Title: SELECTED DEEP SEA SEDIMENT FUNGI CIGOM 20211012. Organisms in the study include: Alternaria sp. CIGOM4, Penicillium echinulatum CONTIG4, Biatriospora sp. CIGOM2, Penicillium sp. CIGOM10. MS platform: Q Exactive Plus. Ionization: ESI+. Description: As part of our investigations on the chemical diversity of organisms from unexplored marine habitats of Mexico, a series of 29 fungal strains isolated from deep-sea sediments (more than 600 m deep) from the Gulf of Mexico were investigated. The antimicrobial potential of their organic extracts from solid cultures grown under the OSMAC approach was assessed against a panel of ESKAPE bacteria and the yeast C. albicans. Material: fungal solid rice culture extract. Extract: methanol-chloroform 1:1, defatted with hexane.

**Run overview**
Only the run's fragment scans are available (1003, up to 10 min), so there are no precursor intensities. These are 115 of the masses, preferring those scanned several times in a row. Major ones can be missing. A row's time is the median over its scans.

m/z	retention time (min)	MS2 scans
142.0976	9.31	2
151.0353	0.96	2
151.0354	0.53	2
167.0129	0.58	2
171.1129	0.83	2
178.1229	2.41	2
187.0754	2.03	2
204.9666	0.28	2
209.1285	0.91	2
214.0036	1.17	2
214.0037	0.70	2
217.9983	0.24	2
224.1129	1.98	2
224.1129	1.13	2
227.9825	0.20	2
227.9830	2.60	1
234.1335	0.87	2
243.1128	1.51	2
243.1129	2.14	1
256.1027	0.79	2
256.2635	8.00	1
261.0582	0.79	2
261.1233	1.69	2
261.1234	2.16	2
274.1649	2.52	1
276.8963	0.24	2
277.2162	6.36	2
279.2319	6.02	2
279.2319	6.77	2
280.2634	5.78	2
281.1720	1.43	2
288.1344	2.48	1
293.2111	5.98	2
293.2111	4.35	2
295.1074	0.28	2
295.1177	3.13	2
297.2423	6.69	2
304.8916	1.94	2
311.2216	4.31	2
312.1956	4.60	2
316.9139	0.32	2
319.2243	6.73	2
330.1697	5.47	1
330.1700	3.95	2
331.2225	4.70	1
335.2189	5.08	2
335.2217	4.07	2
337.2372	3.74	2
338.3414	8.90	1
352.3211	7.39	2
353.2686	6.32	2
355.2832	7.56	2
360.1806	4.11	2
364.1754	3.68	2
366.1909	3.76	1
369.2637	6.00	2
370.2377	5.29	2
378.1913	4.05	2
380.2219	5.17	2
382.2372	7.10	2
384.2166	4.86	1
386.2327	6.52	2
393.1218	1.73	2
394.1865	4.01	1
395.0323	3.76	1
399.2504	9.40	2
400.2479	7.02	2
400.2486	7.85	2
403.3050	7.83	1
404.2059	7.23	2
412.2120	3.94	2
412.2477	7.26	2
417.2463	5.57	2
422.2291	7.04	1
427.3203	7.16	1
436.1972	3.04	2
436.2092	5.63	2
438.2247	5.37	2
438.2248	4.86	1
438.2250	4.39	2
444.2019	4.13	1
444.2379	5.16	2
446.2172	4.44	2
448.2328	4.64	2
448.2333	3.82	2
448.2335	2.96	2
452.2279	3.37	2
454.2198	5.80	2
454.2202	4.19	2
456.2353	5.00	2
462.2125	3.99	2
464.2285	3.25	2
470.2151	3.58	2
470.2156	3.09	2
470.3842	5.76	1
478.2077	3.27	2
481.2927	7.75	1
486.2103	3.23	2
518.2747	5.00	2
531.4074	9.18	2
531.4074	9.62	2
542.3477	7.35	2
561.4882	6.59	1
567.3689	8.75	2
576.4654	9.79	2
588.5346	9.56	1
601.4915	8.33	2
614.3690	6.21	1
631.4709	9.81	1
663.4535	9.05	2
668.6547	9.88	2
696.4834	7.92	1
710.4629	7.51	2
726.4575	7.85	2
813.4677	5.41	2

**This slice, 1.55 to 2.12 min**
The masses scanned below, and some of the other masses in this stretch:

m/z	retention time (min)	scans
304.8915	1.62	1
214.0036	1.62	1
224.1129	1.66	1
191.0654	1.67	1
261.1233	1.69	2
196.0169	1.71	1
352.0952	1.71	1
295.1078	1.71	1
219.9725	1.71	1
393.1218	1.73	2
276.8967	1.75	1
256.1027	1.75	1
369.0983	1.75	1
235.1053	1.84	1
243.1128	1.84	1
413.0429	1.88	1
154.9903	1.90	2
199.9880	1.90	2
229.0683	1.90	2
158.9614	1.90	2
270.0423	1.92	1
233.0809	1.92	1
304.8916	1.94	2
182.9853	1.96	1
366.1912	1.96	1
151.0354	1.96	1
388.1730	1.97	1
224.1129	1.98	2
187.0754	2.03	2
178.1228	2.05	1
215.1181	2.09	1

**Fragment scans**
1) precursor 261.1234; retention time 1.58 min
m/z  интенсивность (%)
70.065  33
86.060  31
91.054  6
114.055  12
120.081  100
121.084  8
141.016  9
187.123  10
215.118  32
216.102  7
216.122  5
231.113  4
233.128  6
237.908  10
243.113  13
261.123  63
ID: Likely cyclo(-L-Phe-D-6-Hyp), O=C1C(Cc2ccccc2)N=C(O)C2(O)CCCN12 or a close isomer (C14H16N2O3, [M+H]+). Confidence 0.71. Likely class: Carboxylic acids and derivatives.
Assigned peaks:
  261.123 C14H17N2O3+ precursor
  243.113 C14H15N2O2+
  233.128 C13H17N2O2+
  231.113 C13H15N2O2+
  216.102 C13H14NO2+
  215.118 C13H15N2O+
  187.123 C12H15N2+
  120.081 C8H10N+
  114.055 C5H8NO2+
  91.054 C7H7+
  86.060 C4H8NO+
  70.065 C4H8N+
Chance of each structure for C14H16N2O3 [M+H]+:
  cyclo(-L-Phe-D-6-Hyp), O=C1C(Cc2ccccc2)N=C(O)C2(O)CCCN12, p=19%
  cyclo(Phe-4-Hyp), O=C1C(Cc2ccccc2)N=C(O)C2CC(O)CN12, p=4%
  3S-hydroxylcyclo(S-Pro-S-Phe), O=C1NC(Cc2ccccc2)C(=O)N2C(O)CCC12, p=3%
  other, p=74%

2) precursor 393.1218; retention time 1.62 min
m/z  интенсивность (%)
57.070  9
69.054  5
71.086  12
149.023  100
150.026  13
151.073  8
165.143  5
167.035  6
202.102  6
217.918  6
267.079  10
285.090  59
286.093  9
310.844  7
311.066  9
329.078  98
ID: Fragments with one fitting formula: 71.086 C5H11+, 57.070 C4H9+. Formula: undetermined. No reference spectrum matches.

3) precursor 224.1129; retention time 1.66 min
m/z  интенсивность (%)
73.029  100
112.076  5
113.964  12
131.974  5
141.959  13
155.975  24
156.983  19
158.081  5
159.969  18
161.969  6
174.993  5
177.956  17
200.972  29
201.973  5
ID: C8H18NO6+; most likely C8H14O6 as [M+NH4]+. No structure assigned. Some main peaks are unassigned, so the spectrum may be mixed.

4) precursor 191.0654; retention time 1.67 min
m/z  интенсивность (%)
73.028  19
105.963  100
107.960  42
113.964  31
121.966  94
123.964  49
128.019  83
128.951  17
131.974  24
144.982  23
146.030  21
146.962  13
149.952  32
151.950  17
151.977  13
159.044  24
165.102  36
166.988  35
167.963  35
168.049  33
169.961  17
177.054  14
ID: Fragments with one fitting formula: 73.028 C3H5O2+. Formula: undetermined. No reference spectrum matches.

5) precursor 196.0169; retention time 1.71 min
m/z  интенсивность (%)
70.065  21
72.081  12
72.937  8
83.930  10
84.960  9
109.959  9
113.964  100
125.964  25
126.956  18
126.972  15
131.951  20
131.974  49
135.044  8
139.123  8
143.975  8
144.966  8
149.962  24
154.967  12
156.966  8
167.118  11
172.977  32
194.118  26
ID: Likely inorganic or metal-containing ion. Confidence 0.80.

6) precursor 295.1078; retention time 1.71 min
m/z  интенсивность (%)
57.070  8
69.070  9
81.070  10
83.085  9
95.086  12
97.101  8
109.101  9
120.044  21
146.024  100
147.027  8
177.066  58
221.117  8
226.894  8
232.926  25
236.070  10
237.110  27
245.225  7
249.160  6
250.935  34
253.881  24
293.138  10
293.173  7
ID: [M+H]+ of C17H14N2O3, probably cyclopenin, CN1C(=O)c2ccccc2N=C(O)C12OC2c1ccccc1. Confidence 0.83. Likely class: Benzodiazepines.
Assigned peaks:
  236.070 C15H10NO2+
  177.066 C9H9N2O2+
  120.044 C7H6NO+
  81.070 C6H9+
  69.070 C5H9+
Chance of each structure for C17H14N2O3 [M+H]+:
  cyclopenin, CN1C(=O)c2ccccc2N=C(O)C12OC2c1ccccc1, p=83%
  other, p=17%

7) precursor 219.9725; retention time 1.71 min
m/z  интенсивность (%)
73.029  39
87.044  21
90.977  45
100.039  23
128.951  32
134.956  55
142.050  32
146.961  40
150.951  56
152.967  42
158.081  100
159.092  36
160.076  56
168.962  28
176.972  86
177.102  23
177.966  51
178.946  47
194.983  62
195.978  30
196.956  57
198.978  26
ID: Formula: undetermined. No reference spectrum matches.

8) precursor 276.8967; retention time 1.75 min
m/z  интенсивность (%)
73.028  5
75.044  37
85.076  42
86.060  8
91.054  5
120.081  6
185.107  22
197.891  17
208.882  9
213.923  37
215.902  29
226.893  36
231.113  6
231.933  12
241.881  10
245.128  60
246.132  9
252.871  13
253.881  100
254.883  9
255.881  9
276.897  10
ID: Likely inorganic or metal-containing ion. This scan alone may not settle the call. Confidence 0.78.

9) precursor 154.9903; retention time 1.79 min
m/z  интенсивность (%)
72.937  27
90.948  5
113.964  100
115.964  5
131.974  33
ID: Likely inorganic or metal-containing ion. Confidence 0.80.

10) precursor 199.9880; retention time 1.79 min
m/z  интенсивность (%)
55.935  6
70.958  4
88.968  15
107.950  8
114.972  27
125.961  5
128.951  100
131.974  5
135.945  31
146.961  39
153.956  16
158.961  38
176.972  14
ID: Likely inorganic or metal-containing ion. Confidence 0.80.

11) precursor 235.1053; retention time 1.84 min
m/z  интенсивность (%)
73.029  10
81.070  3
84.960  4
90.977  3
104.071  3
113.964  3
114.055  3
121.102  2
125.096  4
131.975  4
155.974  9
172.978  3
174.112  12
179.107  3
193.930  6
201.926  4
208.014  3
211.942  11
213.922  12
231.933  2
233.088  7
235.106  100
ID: Fragments with one fitting formula: 174.112 C8H16NO3+, 125.096 C8H13O+, 114.055 C5H8NO2+, 104.071 C4H10NO2+, 81.070 C6H9+, 73.029 C3H5O2+. Formula: undetermined. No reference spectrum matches.

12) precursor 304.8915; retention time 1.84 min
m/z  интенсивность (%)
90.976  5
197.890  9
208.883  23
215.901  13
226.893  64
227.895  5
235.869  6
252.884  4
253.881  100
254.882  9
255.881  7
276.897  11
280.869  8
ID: Likely inorganic or metal-containing ion. Confidence 0.80.

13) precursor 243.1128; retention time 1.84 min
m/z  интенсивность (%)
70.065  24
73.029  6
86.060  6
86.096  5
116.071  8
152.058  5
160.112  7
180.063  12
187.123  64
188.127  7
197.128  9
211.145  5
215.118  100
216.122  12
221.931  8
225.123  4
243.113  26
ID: Composition C14H15N2O2+; not identified further. Another ion of the same compound would help confirm this. Confidence 0.97.
Assigned peaks:
  243.113 C14H15N2O2+ precursor
  215.118 C13H15N2O+
  187.123 C12H15N2+
  160.112 C11H14N+
  116.071 C5H10NO2+
  86.060 C4H8NO+
  73.029 C3H5O2+
  70.065 C4H8N+

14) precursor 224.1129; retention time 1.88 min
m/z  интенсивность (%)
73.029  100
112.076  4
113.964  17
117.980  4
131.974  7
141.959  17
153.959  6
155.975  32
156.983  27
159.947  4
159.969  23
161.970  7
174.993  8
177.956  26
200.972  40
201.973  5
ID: C8H18NO6+; most likely C8H14O6 as [M+NH4]+. No structure assigned. Some main peaks are unassigned, so the spectrum may be mixed.

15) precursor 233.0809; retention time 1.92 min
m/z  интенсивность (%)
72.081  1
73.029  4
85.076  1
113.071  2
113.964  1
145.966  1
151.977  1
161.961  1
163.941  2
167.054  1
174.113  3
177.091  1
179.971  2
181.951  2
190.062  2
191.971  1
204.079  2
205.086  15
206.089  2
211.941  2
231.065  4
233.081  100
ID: C13H13O4+; most likely C13H12O4 as [M+H]+. No structure assigned. Confidence 0.94.
Assigned peaks:
  233.081 C13H13O4+ precursor
  205.086 C12H13O3+
  204.079 C12H12O3+•
  190.062 C11H10O3+•
  177.091 C11H13O2+
  73.029 C3H5O2+

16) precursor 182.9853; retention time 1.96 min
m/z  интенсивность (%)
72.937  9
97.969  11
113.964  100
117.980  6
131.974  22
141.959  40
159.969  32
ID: Likely inorganic or metal-containing ion. Confidence 0.80.

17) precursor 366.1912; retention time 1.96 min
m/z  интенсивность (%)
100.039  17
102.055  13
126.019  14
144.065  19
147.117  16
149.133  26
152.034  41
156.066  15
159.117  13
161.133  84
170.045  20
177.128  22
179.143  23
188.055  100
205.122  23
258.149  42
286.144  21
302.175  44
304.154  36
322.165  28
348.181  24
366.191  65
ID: C19H28NO6+; most likely C19H27NO6 as [M+H]+. No structure assigned. Confidence 0.94.
Assigned peaks:
  366.191 C19H28NO6+ precursor
  348.181 C19H26NO5+
  322.165 C17H24NO5+
  304.154 C17H22NO4+
  302.175 C18H24NO3+
  286.144 C17H20NO3+
  258.149 C16H20NO2+
  205.122 C13H17O2+
  188.055 C7H10NO5+
  179.143 C12H19O+
  177.128 C12H17O+
  170.045 C7H8NO4+
  156.066 C7H10NO3+
  152.034 C7H6NO3+
  149.133 C11H17+
  147.117 C11H15+
  144.065 C6H10NO3+
  126.019 C5H4NO3+
  102.055 C4H8NO2+
  100.039 C4H6NO2+

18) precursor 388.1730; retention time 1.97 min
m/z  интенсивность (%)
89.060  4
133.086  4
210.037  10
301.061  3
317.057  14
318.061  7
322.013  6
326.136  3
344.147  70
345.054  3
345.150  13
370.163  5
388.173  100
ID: Elutes with scan 17, and the two masses fit one molecule, C19H27NO6, as [M+H]+ there and [M+Na]+ here. The ion is then C19H27NNaO6+.
Assigned peaks:
  388.173 C19H27NNaO6+ precursor
  370.163 C19H25NNaO5+
  344.147 C17H23NNaO5+
  326.136 C17H21NNaO4+
  210.037 C7H9NNaO5+
  133.086 C6H13O3+
  89.060 C4H9O2+

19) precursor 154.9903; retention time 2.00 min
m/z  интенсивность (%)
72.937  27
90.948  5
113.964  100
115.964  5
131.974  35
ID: Likely inorganic or metal-containing ion. Confidence 0.80.

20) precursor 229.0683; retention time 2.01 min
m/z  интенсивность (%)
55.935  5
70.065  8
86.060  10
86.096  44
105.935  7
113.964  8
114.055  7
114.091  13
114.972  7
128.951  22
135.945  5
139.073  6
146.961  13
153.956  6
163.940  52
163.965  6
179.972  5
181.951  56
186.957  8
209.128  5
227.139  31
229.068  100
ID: Fragments with one fitting formula: 86.060 C4H8NO+, 70.065 C4H8N+. Formula: undetermined. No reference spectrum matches.

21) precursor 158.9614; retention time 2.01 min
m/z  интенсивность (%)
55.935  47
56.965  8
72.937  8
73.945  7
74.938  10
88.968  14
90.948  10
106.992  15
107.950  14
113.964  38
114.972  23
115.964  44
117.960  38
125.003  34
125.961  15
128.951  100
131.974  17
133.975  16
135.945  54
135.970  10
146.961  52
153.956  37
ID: Likely salt cluster ion. Confidence 0.80.

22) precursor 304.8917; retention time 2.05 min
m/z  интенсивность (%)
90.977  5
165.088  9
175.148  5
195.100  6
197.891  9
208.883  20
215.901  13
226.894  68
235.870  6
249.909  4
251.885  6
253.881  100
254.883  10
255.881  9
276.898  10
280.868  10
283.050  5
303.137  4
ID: Likely inorganic or metal-containing ion. Confidence 0.80.

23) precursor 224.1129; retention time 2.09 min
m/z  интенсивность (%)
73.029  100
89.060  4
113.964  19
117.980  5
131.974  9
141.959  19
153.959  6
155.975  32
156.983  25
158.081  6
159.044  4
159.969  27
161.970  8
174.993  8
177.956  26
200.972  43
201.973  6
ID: C8H18NO6+; most likely C8H14O6 as [M+NH4]+. No structure assigned. Some main peaks are unassigned, so the spectrum may be mixed.

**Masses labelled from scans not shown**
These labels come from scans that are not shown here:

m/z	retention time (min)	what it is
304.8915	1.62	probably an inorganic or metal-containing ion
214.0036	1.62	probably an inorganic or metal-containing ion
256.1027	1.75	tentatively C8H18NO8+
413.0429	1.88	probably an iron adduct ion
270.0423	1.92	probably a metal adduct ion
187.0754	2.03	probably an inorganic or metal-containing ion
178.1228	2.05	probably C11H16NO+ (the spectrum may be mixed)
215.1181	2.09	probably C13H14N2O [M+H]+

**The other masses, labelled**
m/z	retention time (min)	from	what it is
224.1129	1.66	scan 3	probably C8H14O6 [M+NH4]+ (the spectrum may be mixed)
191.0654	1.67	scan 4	not assigned
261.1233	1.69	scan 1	likely cyclo(-L-Phe-D-6-Hyp) or an isomer, C14H16N2O3 [M+H]+
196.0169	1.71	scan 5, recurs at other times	probably an inorganic or metal-containing ion (perhaps background, or a peak's tail)
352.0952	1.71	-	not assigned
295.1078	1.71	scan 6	likely cyclopenin, C17H14N2O3 [M+H]+
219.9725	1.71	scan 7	not assigned
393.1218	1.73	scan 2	not assigned
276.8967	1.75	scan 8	probably an inorganic or metal-containing ion
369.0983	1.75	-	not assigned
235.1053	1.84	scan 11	not assigned
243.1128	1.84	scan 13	probably C14H15N2O2+
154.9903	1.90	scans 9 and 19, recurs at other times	probably an inorganic or metal-containing ion (perhaps background, or a peak's tail)
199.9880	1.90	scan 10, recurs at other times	probably an inorganic or metal-containing ion (perhaps background, or a peak's tail)
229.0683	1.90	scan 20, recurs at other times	not assigned (perhaps background, or a peak's tail)
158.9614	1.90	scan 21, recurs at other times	probably a salt cluster ion (perhaps background, or a peak's tail)
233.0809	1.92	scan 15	probably C13H12O4 [M+H]+
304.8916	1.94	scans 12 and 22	probably an inorganic or metal-containing ion
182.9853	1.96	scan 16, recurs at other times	probably an inorganic or metal-containing ion (perhaps background, or a peak's tail)
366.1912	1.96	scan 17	probably C19H27NO6 [M+H]+
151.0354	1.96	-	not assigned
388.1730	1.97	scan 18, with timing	probably [M+Na]+ of the molecule that gives 366.1912 (C19H27NO6)
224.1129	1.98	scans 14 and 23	probably C8H14O6 [M+NH4]+ (the spectrum may be mixed)

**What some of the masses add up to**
- At 1.96 min, 2 masses probably come from one molecule, C19H27NO6: 366.1912 [M+H]+ and 388.1730 [M+Na]+.